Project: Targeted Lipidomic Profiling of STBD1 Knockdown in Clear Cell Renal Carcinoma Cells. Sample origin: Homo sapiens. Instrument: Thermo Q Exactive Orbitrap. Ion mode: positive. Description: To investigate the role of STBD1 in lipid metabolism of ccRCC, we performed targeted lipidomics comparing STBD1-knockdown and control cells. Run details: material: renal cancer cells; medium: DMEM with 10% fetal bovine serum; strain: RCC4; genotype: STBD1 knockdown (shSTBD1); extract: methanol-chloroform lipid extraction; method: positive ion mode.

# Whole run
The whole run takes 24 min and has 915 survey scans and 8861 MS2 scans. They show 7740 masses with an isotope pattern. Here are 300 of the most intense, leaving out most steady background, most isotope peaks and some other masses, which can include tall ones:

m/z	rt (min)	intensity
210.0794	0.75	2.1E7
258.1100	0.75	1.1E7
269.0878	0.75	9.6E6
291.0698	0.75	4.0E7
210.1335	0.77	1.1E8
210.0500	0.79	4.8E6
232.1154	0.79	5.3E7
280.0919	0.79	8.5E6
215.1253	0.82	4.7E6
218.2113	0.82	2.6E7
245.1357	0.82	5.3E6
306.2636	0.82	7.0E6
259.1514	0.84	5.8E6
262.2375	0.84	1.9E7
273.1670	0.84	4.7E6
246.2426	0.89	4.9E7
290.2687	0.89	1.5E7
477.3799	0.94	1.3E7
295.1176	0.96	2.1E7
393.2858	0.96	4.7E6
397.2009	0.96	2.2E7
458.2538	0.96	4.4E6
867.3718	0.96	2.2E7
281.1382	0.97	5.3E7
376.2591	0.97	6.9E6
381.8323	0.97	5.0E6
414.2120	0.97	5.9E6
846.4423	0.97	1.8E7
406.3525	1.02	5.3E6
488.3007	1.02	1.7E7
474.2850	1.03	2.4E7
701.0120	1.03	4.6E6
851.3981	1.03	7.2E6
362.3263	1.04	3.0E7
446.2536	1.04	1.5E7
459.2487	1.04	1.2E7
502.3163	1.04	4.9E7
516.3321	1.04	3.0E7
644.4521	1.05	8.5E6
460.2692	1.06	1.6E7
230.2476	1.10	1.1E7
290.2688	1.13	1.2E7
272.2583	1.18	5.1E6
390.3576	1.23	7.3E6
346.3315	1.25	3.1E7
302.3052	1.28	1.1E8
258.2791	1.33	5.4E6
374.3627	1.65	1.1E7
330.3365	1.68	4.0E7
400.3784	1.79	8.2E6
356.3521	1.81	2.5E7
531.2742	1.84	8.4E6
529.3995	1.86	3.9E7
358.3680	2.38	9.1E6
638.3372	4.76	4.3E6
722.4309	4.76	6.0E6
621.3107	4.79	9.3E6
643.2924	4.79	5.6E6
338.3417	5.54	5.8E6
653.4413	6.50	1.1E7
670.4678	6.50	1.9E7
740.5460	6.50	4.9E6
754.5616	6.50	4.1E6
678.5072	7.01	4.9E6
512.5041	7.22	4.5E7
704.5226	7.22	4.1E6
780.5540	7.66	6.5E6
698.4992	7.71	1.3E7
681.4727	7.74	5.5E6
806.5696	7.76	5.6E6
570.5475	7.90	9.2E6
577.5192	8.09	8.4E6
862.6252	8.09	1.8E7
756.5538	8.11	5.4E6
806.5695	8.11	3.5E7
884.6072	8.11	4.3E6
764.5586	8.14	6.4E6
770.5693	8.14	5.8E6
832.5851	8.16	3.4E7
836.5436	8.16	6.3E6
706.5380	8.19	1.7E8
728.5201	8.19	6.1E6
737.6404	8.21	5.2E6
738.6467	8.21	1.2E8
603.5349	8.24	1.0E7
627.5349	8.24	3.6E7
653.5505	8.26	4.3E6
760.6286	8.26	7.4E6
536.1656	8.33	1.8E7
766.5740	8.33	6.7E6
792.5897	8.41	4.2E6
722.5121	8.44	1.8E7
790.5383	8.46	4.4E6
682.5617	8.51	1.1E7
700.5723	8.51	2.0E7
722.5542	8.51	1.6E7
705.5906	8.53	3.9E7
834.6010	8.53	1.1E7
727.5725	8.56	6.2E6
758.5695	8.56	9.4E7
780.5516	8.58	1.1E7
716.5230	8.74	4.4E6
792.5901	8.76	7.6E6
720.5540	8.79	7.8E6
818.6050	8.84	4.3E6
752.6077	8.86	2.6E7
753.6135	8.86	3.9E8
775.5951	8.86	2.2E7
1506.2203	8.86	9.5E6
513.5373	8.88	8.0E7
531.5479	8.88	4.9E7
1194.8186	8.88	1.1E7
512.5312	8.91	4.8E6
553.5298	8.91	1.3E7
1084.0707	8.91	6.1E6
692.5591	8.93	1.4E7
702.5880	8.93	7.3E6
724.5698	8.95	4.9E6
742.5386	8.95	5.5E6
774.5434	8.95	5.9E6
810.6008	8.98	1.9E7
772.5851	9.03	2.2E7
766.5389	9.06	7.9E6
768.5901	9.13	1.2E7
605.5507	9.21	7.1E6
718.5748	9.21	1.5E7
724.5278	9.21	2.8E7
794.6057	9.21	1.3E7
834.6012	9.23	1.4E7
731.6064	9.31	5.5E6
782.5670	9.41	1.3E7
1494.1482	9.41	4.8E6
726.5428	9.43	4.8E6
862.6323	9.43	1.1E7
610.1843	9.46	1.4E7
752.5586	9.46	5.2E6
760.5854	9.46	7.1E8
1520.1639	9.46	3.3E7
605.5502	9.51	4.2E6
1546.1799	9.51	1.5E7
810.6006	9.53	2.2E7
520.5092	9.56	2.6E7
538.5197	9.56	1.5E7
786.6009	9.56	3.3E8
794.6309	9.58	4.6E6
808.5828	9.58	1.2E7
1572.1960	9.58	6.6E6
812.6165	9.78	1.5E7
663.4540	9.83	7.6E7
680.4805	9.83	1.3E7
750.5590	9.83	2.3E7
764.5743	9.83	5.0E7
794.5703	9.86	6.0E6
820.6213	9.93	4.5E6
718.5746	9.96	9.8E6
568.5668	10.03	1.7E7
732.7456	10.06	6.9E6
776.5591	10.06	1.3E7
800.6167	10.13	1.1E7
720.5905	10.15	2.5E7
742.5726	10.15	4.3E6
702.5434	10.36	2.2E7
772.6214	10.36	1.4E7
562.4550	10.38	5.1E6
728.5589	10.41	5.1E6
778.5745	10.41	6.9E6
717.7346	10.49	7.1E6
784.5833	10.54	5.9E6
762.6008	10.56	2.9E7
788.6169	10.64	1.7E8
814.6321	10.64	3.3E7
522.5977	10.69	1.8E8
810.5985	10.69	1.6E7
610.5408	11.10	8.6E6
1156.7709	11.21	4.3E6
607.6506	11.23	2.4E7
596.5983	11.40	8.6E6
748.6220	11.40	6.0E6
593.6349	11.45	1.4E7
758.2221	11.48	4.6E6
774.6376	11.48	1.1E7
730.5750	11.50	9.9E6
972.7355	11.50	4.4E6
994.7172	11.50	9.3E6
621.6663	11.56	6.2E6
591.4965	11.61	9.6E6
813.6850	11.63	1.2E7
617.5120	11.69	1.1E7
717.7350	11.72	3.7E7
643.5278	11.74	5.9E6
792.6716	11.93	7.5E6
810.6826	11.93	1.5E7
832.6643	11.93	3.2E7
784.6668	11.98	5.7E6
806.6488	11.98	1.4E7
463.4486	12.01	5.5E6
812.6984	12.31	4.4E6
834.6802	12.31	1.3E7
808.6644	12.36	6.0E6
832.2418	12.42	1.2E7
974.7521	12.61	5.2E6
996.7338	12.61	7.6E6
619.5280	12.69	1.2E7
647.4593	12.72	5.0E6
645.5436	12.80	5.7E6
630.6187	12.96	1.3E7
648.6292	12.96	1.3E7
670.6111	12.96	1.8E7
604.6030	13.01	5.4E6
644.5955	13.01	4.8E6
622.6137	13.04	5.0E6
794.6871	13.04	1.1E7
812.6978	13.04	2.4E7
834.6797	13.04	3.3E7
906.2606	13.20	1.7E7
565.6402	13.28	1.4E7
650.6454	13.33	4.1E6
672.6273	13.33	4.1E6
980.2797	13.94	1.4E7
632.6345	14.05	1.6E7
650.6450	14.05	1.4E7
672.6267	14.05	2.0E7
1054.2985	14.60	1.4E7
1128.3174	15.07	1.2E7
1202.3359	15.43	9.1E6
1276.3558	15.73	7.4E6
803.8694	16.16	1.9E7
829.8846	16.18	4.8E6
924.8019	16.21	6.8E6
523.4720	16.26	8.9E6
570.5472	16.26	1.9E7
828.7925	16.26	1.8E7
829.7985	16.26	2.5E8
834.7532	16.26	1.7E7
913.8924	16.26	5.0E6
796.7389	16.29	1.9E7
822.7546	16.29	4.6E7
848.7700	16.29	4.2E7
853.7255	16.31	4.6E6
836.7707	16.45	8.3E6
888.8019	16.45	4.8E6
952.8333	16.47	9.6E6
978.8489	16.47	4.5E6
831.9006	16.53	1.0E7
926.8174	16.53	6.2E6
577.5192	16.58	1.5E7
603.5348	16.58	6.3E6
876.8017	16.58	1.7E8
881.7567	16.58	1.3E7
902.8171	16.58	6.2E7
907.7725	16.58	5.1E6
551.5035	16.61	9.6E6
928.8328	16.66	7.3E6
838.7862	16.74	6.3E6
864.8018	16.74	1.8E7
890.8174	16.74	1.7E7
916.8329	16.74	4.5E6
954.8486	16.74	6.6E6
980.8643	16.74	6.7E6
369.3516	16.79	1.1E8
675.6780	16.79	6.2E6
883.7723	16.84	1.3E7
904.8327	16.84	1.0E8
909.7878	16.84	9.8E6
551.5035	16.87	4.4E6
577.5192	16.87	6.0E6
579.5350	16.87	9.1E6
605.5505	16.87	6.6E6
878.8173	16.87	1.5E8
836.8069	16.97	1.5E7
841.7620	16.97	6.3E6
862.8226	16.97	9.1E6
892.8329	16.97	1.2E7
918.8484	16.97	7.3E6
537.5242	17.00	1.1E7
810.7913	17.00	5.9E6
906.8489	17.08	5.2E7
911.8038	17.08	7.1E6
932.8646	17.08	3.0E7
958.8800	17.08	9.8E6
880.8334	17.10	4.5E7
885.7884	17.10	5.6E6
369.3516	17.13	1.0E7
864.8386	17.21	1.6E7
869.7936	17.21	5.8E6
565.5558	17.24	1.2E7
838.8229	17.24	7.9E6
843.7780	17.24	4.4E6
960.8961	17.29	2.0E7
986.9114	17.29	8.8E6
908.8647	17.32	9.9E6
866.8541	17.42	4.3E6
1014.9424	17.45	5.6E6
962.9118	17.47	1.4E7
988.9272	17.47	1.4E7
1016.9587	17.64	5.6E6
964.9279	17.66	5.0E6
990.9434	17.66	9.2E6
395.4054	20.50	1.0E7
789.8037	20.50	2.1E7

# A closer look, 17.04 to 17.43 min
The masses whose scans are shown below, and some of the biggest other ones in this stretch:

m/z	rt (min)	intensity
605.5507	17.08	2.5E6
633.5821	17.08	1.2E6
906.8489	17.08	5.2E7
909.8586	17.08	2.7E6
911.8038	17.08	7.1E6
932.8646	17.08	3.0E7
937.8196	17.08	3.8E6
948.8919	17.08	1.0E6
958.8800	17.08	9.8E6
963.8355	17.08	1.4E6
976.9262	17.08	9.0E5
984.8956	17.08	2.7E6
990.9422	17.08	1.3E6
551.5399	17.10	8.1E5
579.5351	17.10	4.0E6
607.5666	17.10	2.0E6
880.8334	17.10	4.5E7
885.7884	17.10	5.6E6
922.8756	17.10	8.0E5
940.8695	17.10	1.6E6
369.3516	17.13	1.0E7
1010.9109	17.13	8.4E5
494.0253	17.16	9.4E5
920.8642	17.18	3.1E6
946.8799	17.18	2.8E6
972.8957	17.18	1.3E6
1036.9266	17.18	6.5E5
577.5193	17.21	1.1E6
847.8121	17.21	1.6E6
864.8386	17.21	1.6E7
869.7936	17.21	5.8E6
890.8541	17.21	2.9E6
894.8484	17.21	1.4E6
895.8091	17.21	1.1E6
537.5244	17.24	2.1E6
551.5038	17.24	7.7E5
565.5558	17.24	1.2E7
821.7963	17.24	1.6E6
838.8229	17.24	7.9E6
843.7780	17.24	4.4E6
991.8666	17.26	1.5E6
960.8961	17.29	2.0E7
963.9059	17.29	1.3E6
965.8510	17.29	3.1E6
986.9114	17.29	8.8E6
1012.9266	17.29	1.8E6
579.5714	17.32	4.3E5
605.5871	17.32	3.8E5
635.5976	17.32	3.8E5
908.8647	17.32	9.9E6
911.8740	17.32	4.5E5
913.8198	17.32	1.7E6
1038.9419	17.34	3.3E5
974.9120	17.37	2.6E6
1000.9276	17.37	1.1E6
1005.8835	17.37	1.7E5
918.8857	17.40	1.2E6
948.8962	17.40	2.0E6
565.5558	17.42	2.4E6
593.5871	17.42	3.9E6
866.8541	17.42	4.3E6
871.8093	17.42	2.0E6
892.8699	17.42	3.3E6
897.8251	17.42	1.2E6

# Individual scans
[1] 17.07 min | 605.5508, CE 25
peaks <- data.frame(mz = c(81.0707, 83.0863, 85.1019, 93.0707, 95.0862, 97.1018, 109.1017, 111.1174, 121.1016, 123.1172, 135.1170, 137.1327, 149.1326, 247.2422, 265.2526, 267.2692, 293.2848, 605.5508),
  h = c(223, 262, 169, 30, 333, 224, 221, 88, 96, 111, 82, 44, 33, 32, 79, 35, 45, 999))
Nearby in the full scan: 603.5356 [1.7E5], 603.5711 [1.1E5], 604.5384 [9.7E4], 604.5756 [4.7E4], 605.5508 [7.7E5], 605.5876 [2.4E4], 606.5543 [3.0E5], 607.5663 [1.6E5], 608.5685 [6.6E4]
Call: Ion formula C39H73O4+; adduct and structure open. (p = 1.00). Likely class: Glycerolipids.
Peak assignments: 81.0707: C6H9+; 83.0863: C6H11+; 85.1019: C6H13+; 93.0707: C7H9+; 95.0862: C7H11+; 97.1018: C7H13+; 109.1017: C8H13+; 111.1174: C8H15+; 121.1016: C9H13+; 123.1172: C9H15+; 135.1170: C10H15+; 137.1327: C10H17+; 149.1326: C11H17+; 267.2692: C18H35O+; 293.2848: C20H37O+; 605.5508: precursor

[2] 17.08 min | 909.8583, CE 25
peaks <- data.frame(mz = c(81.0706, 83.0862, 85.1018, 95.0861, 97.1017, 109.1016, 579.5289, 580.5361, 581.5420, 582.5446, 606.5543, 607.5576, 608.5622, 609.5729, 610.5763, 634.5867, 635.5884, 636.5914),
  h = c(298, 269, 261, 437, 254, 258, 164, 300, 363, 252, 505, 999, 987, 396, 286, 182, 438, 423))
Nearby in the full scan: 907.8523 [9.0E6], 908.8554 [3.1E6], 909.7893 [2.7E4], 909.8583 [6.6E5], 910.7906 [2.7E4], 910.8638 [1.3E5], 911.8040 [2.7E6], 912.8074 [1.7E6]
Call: Ion formula C56H113N2O6+; adduct and structure open. This ion alone may not settle the call. (p = 0.96).
Peak assignments: 81.0706: C6H9+; 83.0862: C6H11+; 85.1018: C6H13+; 95.0861: C7H11+; 97.1017: C7H13+; 109.1016: C8H13+

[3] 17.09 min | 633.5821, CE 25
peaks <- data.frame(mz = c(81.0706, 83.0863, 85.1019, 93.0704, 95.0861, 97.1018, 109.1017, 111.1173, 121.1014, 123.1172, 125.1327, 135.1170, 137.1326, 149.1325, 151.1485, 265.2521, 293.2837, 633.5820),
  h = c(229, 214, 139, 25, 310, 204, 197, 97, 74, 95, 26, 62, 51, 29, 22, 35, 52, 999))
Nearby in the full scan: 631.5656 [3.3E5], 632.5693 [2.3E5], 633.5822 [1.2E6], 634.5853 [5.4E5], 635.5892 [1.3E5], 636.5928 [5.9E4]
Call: Ion formula C41H77O4+; adduct and structure open. (p = 0.94). Likely class: Glycerolipids.
Peak assignments: 81.0706: C6H9+; 83.0863: C6H11+; 85.1019: C6H13+; 93.0704: C7H9+; 95.0861: C7H11+; 97.1018: C7H13+; 109.1017: C8H13+; 111.1173: C8H15+; 121.1014: C9H13+; 123.1172: C9H15+; 125.1327: C9H17+; 135.1170: C10H15+; 137.1326: C10H17+; 149.1325: C11H17+; 151.1485: C11H19+; 633.5820: precursor

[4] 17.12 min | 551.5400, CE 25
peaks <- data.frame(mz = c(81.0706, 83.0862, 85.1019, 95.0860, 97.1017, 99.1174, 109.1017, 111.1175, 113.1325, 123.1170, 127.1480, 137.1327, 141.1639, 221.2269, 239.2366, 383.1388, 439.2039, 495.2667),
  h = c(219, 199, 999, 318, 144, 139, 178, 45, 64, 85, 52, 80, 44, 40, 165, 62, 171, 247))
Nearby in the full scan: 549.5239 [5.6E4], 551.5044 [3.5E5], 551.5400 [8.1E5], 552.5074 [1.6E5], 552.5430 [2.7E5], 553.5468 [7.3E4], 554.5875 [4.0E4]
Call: Ion formula C36H71O3+; adduct and structure open. (p = 0.97).
Peak assignments: 81.0706: C6H9+; 83.0862: C6H11+; 85.1019: C6H13+; 95.0860: C7H11+; 97.1017: C7H13+; 99.1174: C7H15+; 109.1017: C8H13+; 111.1175: C8H15+; 113.1325: C8H17+; 123.1170: C9H15+; 127.1480: C9H19+; 137.1327: C10H17+; 141.1639: C10H21+

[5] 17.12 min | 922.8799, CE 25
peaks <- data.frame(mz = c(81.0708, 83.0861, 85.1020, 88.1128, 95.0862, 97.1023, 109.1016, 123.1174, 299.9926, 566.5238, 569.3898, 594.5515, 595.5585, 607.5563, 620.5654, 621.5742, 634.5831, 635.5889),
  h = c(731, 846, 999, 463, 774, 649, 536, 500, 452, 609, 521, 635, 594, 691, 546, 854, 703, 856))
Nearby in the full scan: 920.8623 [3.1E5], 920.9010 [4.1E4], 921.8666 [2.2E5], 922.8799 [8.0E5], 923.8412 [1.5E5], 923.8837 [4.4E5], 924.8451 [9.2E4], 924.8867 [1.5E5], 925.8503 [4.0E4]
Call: Ion formula C58H116NO6+; adduct and structure open. (p = 1.00). Likely class: Glycerolipids.
Peak assignments: 81.0708: C6H9+; 83.0861: C6H11+; 85.1020: C6H13+; 95.0862: C7H11+; 97.1023: C7H13+; 109.1016: C8H13+; 123.1174: C9H15+

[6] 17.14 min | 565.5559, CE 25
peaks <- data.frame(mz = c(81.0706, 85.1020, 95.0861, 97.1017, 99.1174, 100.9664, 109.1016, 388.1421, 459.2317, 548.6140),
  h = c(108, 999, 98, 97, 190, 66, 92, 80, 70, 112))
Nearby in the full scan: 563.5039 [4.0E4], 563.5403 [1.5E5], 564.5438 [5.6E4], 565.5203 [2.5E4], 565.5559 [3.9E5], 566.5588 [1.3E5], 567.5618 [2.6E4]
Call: Precursor ion composition C37H73O3+; no structure assigned.
Peak assignments: 81.0706: C6H9+; 85.1020: C6H13+; 95.0861: C7H11+; 97.1017: C7H13+; 99.1174: C7H15+; 109.1016: C8H13+

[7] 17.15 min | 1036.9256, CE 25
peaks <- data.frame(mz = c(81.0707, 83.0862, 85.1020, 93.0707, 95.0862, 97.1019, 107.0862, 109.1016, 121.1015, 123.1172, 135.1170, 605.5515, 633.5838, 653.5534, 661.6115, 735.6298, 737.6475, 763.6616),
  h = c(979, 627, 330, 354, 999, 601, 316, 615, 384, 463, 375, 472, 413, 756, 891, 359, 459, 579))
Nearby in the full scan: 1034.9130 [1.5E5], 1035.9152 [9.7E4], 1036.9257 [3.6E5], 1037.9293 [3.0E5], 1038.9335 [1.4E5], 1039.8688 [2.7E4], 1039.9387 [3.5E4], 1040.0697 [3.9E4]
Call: Tentative composition C67H122NO6+.
Peak assignments: 81.0707: C6H9+; 83.0862: C6H11+; 85.1020: C6H13+; 93.0707: C7H9+; 95.0862: C7H11+; 97.1019: C7H13+; 107.0862: C8H11+; 109.1016: C8H13+; 121.1015: C9H13+; 123.1172: C9H15+; 135.1170: C10H15+; 605.5515: C39H73O4+; 633.5838: C41H77O4+; 653.5534: C43H73O4+; 737.6475: C49H85O4+; 763.6616: C51H87O4+

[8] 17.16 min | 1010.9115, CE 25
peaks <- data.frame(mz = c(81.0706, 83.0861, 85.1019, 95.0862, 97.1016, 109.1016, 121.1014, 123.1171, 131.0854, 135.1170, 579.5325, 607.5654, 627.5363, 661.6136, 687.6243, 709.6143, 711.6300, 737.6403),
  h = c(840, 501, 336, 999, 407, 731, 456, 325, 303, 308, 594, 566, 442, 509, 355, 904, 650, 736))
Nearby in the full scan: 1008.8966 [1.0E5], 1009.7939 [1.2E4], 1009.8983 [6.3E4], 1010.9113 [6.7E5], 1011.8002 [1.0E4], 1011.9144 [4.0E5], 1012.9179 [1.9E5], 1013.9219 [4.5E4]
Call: [M+NH4]+ of TG 62:5, C65H116O6 (rule-based lipid annotation).
Peak assignments: 81.0706: C6H9+; 83.0861: C6H11+; 85.1019: C6H13+; 95.0862: C7H11+; 97.1016: C7H13+; 109.1016: C8H13+; 121.1014: C9H13+; 123.1171: C9H15+; 131.0854: C10H11+; 135.1170: C10H15+; 627.5363: C41H71O4+; 709.6143: C47H81O4+; 711.6300: C47H83O4+

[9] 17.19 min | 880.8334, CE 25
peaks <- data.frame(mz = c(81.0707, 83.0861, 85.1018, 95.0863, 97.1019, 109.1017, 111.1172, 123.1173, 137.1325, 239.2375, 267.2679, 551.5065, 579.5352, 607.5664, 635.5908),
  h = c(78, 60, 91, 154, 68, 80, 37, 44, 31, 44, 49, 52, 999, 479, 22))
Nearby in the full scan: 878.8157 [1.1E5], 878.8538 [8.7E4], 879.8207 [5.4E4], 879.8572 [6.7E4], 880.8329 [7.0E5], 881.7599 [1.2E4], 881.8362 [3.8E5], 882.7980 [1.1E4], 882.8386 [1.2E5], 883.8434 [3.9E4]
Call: [M+NH4]+ of TG 52:0, C55H106O6 (rule-based lipid annotation).
Peak assignments: 81.0707: C6H9+; 83.0861: C6H11+; 85.1018: C6H13+; 95.0863: C7H11+; 97.1019: C7H13+; 109.1017: C8H13+; 123.1173: C9H15+; 239.2375: C16H31O+; 551.5065: C35H67O4+

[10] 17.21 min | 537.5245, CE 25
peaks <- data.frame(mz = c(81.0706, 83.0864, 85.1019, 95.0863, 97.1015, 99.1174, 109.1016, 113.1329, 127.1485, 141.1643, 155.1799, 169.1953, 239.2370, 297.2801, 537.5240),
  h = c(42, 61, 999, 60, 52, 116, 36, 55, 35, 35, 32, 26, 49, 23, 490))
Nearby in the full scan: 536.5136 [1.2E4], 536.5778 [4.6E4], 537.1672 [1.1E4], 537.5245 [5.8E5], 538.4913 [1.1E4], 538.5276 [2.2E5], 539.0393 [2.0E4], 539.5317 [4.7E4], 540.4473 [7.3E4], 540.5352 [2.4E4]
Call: Precursor ion composition C35H69O3+; no structure assigned.
Peak assignments: 81.0706: C6H9+; 83.0864: C6H11+; 85.1019: C6H13+; 95.0863: C7H11+; 97.1015: C7H13+; 99.1174: C7H15+; 113.1329: C8H17+; 537.5240: precursor

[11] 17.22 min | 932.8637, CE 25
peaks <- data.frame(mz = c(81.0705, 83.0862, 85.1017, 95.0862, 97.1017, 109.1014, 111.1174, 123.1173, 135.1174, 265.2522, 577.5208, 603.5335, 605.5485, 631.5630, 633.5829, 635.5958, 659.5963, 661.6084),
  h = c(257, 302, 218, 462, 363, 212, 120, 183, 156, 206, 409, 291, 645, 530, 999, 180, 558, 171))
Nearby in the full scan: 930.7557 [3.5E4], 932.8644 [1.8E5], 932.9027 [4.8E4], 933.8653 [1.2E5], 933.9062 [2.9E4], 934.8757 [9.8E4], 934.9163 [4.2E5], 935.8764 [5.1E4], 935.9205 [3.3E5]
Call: Ion C59H114NO6+, likely [M+NH4]+ of C59H110O6; structure open. (p = 0.96). Likely class: Glycerolipids.
Peak assignments: 81.0705: C6H9+; 83.0862: C6H11+; 85.1017: C6H13+; 95.0862: C7H11+; 97.1017: C7H13+; 109.1014: C8H13+; 111.1174: C8H15+; 123.1173: C9H15+; 135.1174: C10H15+; 577.5208: C37H69O4+; 633.5829: C41H77O4+

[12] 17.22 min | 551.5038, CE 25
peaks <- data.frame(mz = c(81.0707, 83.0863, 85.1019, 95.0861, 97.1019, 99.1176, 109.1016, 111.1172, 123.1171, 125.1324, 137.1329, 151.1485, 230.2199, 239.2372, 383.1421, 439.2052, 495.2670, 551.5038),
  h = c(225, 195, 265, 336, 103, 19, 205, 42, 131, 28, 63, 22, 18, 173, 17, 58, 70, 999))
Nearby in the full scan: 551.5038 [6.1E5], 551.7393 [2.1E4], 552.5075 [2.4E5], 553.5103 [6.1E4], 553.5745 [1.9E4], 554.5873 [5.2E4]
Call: Ion formula C35H67O4+; adduct and structure open. (p = 1.00). Likely class: Glycerolipids.
Peak assignments: 81.0707: C6H9+; 83.0863: C6H11+; 85.1019: C6H13+; 95.0861: C7H11+; 97.1019: C7H13+; 99.1176: C7H15+; 109.1016: C8H13+; 111.1172: C8H15+; 123.1171: C9H15+; 125.1324: C9H17+; 137.1329: C10H17+; 151.1485: C11H19+; 239.2372: C16H31O+; 551.5038: precursor

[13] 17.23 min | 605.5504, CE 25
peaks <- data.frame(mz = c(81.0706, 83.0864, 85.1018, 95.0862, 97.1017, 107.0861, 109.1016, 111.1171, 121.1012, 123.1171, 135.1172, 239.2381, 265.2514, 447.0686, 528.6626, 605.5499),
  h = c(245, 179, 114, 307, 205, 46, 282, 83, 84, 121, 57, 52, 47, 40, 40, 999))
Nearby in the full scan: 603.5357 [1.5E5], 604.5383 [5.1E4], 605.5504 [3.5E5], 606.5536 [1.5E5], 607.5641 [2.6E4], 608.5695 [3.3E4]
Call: Ion formula C39H73O4+; adduct and structure open. (p = 0.99). Likely class: Glycerolipids.
Peak assignments: 81.0706: C6H9+; 83.0864: C6H11+; 85.1018: C6H13+; 95.0862: C7H11+; 97.1017: C7H13+; 107.0861: C8H11+; 109.1016: C8H13+; 111.1171: C8H15+; 121.1012: C9H13+; 123.1171: C9H15+; 135.1172: C10H15+; 239.2381: C16H31O+; 605.5499: precursor

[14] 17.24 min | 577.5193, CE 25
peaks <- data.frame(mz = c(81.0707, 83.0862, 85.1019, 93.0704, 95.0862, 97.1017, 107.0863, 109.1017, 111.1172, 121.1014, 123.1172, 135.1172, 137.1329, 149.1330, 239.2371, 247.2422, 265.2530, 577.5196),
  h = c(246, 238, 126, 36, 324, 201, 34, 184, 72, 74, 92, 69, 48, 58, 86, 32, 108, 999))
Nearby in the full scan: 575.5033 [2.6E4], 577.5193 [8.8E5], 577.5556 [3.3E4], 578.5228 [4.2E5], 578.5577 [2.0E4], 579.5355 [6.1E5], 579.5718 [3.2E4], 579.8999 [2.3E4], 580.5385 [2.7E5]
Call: Ion formula C37H69O4+; adduct and structure open. (p = 1.00). Likely class: Glycerolipids.
Peak assignments: 81.0707: C6H9+; 83.0862: C6H11+; 85.1019: C6H13+; 93.0704: C7H9+; 95.0862: C7H11+; 97.1017: C7H13+; 107.0863: C8H11+; 109.1017: C8H13+; 111.1172: C8H15+; 121.1014: C9H13+; 123.1172: C9H15+; 135.1172: C10H15+; 137.1329: C10H17+; 149.1330: C11H17+; 265.2530: C18H33O+; 577.5196: precursor

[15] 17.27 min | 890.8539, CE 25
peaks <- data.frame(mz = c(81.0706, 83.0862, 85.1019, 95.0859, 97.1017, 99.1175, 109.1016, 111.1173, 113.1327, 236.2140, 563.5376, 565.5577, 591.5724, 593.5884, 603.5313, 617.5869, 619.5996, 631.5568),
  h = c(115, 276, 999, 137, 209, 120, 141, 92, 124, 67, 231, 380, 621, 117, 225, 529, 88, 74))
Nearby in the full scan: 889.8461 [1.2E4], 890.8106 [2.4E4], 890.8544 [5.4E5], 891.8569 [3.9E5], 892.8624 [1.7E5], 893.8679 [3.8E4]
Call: Tentative composition C57H112NO5+.
Peak assignments: 81.0706: C6H9+; 83.0862: C6H11+; 85.1019: C6H13+; 95.0859: C7H11+; 97.1017: C7H13+; 99.1175: C7H15+; 109.1016: C8H13+; 111.1173: C8H15+; 113.1327: C8H17+; 565.5577: C37H73O3+; 591.5724: C39H75O3+; 593.5884: C39H77O3+

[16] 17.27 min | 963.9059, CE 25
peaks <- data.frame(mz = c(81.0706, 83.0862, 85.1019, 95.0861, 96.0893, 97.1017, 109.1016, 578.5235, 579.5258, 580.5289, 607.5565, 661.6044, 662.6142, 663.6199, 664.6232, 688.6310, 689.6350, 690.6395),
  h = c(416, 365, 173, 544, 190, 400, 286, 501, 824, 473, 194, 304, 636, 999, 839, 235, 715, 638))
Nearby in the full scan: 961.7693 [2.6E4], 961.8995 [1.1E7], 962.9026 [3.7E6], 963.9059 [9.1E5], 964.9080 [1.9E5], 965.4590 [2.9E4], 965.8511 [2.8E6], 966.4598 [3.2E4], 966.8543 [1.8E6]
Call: Ion formula C60H119N2O6+; adduct and structure open. This ion alone may not settle the call. (p = 0.97).
Peak assignments: 81.0706: C6H9+; 83.0862: C6H11+; 85.1019: C6H13+; 95.0861: C7H11+; 97.1017: C7H13+; 109.1016: C8H13+; 661.6044: C42H79NO4+•; 689.6350: C44H83NO4+•

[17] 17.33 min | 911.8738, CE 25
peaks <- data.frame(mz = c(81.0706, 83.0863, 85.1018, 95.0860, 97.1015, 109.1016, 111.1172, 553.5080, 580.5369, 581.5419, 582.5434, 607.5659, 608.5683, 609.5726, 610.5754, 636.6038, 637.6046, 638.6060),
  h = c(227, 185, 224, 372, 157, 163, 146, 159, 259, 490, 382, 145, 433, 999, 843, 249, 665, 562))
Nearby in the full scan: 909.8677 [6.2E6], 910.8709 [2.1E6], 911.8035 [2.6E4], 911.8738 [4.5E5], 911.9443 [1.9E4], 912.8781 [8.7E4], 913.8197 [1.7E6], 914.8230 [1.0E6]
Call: Ion formula C56H115N2O6+; adduct and structure open. This ion alone may not settle the call. (p = 0.93).
Peak assignments: 81.0706: C6H9+; 83.0863: C6H11+; 85.1018: C6H13+; 95.0860: C7H11+; 97.1015: C7H13+; 109.1016: C8H13+; 111.1172: C8H15+

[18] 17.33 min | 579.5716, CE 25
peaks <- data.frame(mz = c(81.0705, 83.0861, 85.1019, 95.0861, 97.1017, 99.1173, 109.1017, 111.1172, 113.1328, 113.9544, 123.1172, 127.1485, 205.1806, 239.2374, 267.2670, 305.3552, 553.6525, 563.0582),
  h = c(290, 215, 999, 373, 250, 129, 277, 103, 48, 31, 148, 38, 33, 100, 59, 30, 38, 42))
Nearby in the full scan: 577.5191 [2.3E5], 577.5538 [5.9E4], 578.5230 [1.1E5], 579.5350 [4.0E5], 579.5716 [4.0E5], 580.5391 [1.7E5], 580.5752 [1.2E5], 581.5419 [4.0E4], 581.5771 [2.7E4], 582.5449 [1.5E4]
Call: Formula only (level 4): ion C38H75O3+; adduct uncertain.
Peak assignments: 81.0705: C6H9+; 83.0861: C6H11+; 85.1019: C6H13+; 95.0861: C7H11+; 97.1017: C7H13+; 99.1173: C7H15+; 109.1017: C8H13+; 111.1172: C8H15+; 113.1328: C8H17+; 123.1172: C9H15+; 239.2374: C16H31O+

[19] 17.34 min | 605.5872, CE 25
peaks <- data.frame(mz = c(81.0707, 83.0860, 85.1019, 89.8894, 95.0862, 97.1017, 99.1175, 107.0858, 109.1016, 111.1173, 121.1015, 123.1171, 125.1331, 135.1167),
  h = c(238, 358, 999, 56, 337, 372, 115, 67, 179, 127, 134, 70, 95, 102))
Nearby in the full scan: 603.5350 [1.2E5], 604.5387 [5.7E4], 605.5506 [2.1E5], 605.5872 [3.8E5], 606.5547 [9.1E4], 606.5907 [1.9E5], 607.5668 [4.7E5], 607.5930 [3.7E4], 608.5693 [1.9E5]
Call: Precursor ion composition C40H77O3+; no structure assigned.
Peak assignments: 81.0707: C6H9+; 83.0860: C6H11+; 85.1019: C6H13+; 95.0862: C7H11+; 97.1017: C7H13+; 99.1175: C7H15+; 107.0858: C8H11+; 109.1016: C8H13+; 111.1173: C8H15+; 121.1015: C9H13+; 123.1171: C9H15+; 125.1331: C9H17+; 135.1167: C10H15+

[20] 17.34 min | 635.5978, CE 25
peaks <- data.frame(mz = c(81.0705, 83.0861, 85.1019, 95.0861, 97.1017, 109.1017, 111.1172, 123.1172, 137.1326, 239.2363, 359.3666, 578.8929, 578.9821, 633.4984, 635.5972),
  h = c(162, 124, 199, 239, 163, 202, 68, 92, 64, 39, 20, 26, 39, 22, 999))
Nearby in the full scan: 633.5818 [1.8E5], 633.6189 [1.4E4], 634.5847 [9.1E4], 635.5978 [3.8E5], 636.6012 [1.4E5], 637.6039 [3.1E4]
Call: Ion formula C41H79O4+; adduct and structure open. (p = 0.96). Likely class: Glycerolipids.
Peak assignments: 81.0705: C6H9+; 83.0861: C6H11+; 85.1019: C6H13+; 95.0861: C7H11+; 97.1017: C7H13+; 109.1017: C8H13+; 111.1172: C8H15+; 123.1172: C9H15+; 137.1326: C10H17+; 635.5972: precursor

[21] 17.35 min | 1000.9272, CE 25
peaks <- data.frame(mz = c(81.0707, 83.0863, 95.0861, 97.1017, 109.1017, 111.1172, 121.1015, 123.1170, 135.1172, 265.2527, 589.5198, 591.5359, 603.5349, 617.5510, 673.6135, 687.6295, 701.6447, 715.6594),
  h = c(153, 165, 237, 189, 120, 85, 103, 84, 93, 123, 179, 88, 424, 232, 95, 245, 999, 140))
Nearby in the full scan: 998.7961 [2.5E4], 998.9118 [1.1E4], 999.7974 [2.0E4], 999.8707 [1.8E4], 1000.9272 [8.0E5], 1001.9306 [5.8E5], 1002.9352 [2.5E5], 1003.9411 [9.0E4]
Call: [M+NH4]+ of TG 61:3, C64H118O6 (rule-based lipid annotation).
Peak assignments: 81.0707: C6H9+; 83.0863: C6H11+; 95.0861: C7H11+; 97.1017: C7H13+; 109.1017: C8H13+; 111.1172: C8H15+; 121.1015: C9H13+; 123.1170: C9H15+; 135.1172: C10H15+; 591.5359: C38H71O4+

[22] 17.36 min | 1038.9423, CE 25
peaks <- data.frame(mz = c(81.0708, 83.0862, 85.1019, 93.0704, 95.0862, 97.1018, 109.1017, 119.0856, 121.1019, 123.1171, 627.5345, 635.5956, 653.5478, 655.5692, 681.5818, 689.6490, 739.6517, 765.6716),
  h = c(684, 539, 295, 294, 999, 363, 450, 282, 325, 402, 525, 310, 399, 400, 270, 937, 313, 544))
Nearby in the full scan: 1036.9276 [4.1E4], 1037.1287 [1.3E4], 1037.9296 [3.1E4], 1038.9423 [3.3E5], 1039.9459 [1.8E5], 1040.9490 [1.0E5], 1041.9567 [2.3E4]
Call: Ion formula C67H124NO6+; adduct and structure open. (p = 0.93). Likely class: Glycerolipids.
Peak assignments: 81.0708: C6H9+; 83.0862: C6H11+; 85.1019: C6H13+; 93.0704: C7H9+; 95.0862: C7H11+; 97.1018: C7H13+; 109.1017: C8H13+; 119.0856: C9H11+; 121.1019: C9H13+; 123.1171: C9H15+; 655.5692: C43H75O4+; 689.6490: C45H85O4+; 739.6517: C48H85NO4+•

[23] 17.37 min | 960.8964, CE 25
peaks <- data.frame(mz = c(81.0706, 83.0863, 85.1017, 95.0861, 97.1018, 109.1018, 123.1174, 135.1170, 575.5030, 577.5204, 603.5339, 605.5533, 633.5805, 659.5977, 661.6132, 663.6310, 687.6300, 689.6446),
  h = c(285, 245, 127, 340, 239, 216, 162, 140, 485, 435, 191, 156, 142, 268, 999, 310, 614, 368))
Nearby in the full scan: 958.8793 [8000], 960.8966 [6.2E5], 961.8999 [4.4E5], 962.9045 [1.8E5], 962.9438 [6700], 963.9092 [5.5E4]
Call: Level 3: TG 58:2 | C61H114O6 | [M+NH4]+. Sum composition; the individual chains are not resolved.
Peak assignments: 81.0706: C6H9+; 83.0863: C6H11+; 85.1017: C6H13+; 95.0861: C7H11+; 97.1018: C7H13+; 109.1018: C8H13+; 123.1174: C9H15+; 135.1170: C10H15+; 577.5204: C37H69O4+; 605.5533: C39H73O4+; 663.6310: C43H83O4+; 687.6300: C45H83O4+

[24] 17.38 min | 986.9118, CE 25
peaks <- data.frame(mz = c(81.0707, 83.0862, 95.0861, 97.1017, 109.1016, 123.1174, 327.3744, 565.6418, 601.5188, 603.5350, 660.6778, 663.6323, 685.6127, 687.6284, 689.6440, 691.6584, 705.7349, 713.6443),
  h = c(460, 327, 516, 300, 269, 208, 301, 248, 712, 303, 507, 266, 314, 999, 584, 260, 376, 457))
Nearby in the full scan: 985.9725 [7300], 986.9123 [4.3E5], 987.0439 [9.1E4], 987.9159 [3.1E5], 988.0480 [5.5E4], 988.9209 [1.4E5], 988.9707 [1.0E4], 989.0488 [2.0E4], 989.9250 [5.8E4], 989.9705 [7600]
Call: [M+NH4]+ of TG 60:3, C63H116O6 (rule-based lipid annotation).
Peak assignments: 81.0707: C6H9+; 83.0862: C6H11+; 95.0861: C7H11+; 97.1017: C7H13+; 109.1016: C8H13+; 123.1174: C9H15+; 663.6323: C43H83O4+

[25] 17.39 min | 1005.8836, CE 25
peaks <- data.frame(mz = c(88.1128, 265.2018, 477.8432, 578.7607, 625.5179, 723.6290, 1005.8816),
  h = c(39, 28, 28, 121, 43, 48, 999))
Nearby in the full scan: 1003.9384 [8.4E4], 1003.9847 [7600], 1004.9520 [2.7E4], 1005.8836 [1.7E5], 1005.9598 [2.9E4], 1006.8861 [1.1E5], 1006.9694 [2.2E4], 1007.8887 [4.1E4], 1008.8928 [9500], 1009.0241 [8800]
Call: Elutes with scan 21, and the two masses fit one molecule, C64H118O6, as [M+NH4]+ there and [M+Na]+ here. That would make the ion C64H118NaO6+.

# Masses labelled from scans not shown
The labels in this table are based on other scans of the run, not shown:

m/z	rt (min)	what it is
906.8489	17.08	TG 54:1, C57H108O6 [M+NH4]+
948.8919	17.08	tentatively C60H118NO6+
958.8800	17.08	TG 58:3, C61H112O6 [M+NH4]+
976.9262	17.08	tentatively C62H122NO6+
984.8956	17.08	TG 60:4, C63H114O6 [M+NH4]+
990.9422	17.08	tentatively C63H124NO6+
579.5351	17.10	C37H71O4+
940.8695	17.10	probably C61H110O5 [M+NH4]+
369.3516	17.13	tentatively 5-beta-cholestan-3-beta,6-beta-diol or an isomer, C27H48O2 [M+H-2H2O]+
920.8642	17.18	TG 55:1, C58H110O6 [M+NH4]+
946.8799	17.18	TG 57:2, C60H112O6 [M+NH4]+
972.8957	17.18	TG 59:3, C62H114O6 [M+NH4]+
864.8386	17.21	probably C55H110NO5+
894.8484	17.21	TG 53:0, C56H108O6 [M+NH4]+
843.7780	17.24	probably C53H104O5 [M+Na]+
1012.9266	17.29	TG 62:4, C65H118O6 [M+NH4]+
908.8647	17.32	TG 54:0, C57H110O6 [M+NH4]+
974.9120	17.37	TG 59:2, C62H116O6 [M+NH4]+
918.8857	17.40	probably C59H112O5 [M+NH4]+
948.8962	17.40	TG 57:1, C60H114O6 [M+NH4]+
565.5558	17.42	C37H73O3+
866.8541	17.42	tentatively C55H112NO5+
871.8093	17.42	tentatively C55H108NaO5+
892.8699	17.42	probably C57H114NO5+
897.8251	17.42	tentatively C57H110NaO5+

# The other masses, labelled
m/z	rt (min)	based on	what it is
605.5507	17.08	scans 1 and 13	C39H73O4+
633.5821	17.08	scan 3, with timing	C41H77O4+, probably an in-source fragment of the molecule that gives 932.8646 (C59H110O6)
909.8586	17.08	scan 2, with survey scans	probably an isotope peak of 906.8489, and not the ion that its scan alone suggests
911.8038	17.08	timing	probably [M+Na]+ of the molecule that gives 906.8489 (TG 54:1)
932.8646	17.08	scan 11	probably C59H110O6 [M+NH4]+
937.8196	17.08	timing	probably [M+Na]+ of the molecule that gives 932.8646 (C59H110O6)
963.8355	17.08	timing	probably [M+Na]+ of the molecule that gives 958.8800 (TG 58:3)
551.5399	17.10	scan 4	C36H71O3+
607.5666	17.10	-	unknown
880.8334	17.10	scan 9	TG 52:0, C55H106O6 [M+NH4]+
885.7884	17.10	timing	probably [M+Na]+ of the molecule that gives 880.8334 (TG 52:0)
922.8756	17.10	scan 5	C58H116NO6+
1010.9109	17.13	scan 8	TG 62:5, C65H116O6 [M+NH4]+
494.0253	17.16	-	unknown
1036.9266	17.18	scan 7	tentatively C67H122NO6+
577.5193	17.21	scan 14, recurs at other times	C37H69O4+ (perhaps background, or a peak's tail)
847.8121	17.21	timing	probably [M+H]+ of the molecule that gives 864.8386 (C55H106O5)
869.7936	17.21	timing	probably [M+Na]+ of the molecule that gives 864.8386 (C55H106O5)
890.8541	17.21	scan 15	tentatively C57H112NO5+
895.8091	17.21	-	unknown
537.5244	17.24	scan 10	C35H69O3+
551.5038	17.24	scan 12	C35H67O4+
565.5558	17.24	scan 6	C37H73O3+
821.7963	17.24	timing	probably [M+H]+ of the molecule that gives 843.7780 (C53H104O5)
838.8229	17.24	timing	probably [M+NH4]+ of the molecule that gives 843.7780 (C53H104O5)
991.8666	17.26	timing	probably [M+Na]+ of the molecule that gives 986.9114 (TG 60:3)
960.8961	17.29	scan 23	TG 58:2, C61H114O6 [M+NH4]+
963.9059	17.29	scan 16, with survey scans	probably an isotope peak of 960.8961, and not the ion that its scan alone suggests
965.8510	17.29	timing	probably [M+Na]+ of the molecule that gives 960.8961 (TG 58:2)
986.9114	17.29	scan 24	TG 60:3, C63H116O6 [M+NH4]+
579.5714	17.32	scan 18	C38H75O3+
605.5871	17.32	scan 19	C40H77O3+
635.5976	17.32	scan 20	C41H79O4+
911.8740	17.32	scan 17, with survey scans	probably an isotope peak of 908.8647, and not the ion that its scan alone suggests
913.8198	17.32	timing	probably [M+Na]+ of the molecule that gives 908.8647 (TG 54:0)
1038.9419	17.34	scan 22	C67H124NO6+
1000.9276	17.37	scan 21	TG 61:3, C64H118O6 [M+NH4]+
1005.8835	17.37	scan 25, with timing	probably [M+Na]+ of the molecule that gives 1000.9276 (TG 61:3)
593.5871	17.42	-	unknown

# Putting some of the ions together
- At 17.08 min, 2 masses probably come from one molecule, TG 54:1 (C57H108O6): 906.8489 [M+NH4]+ and 911.8038 [M+Na]+.
- At 17.08 min, 2 masses probably come from one molecule, TG 58:3 (C61H112O6): 958.8800 [M+NH4]+ and 963.8355 [M+Na]+.
- At 17.08 min, 3 masses probably come from one molecule, C59H110O6: 932.8646 [M+NH4]+, 937.8196 [M+Na]+ and 633.5821 fragment.
- At 17.10 min, 2 masses probably come from one molecule, TG 52:0 (C55H106O6): 880.8334 [M+NH4]+ and 885.7884 [M+Na]+.
- At 17.21 min, 3 masses probably come from one molecule, C55H106O5: 864.8386 [M+NH4]+, 847.8121 [M+H]+ and 869.7936 [M+Na]+.
- At 17.24 min, 3 masses probably come from one molecule, C53H104O5: 843.7780 [M+Na]+, 821.7963 [M+H]+ and 838.8229 [M+NH4]+.
- At 17.29 min, 2 masses probably come from one molecule, TG 58:2 (C61H114O6): 960.8961 [M+NH4]+ and 965.8510 [M+Na]+.
- At 17.29 min, 2 masses probably come from one molecule, TG 60:3 (C63H116O6): 986.9114 [M+NH4]+ and 991.8666 [M+Na]+.
- At 17.32 min, 2 masses probably come from one molecule, TG 54:0 (C57H110O6): 908.8647 [M+NH4]+ and 913.8198 [M+Na]+.
- At 17.37 min, 2 masses probably come from one molecule, TG 61:3 (C64H118O6): 1000.9276 [M+NH4]+ and 1005.8835 [M+Na]+.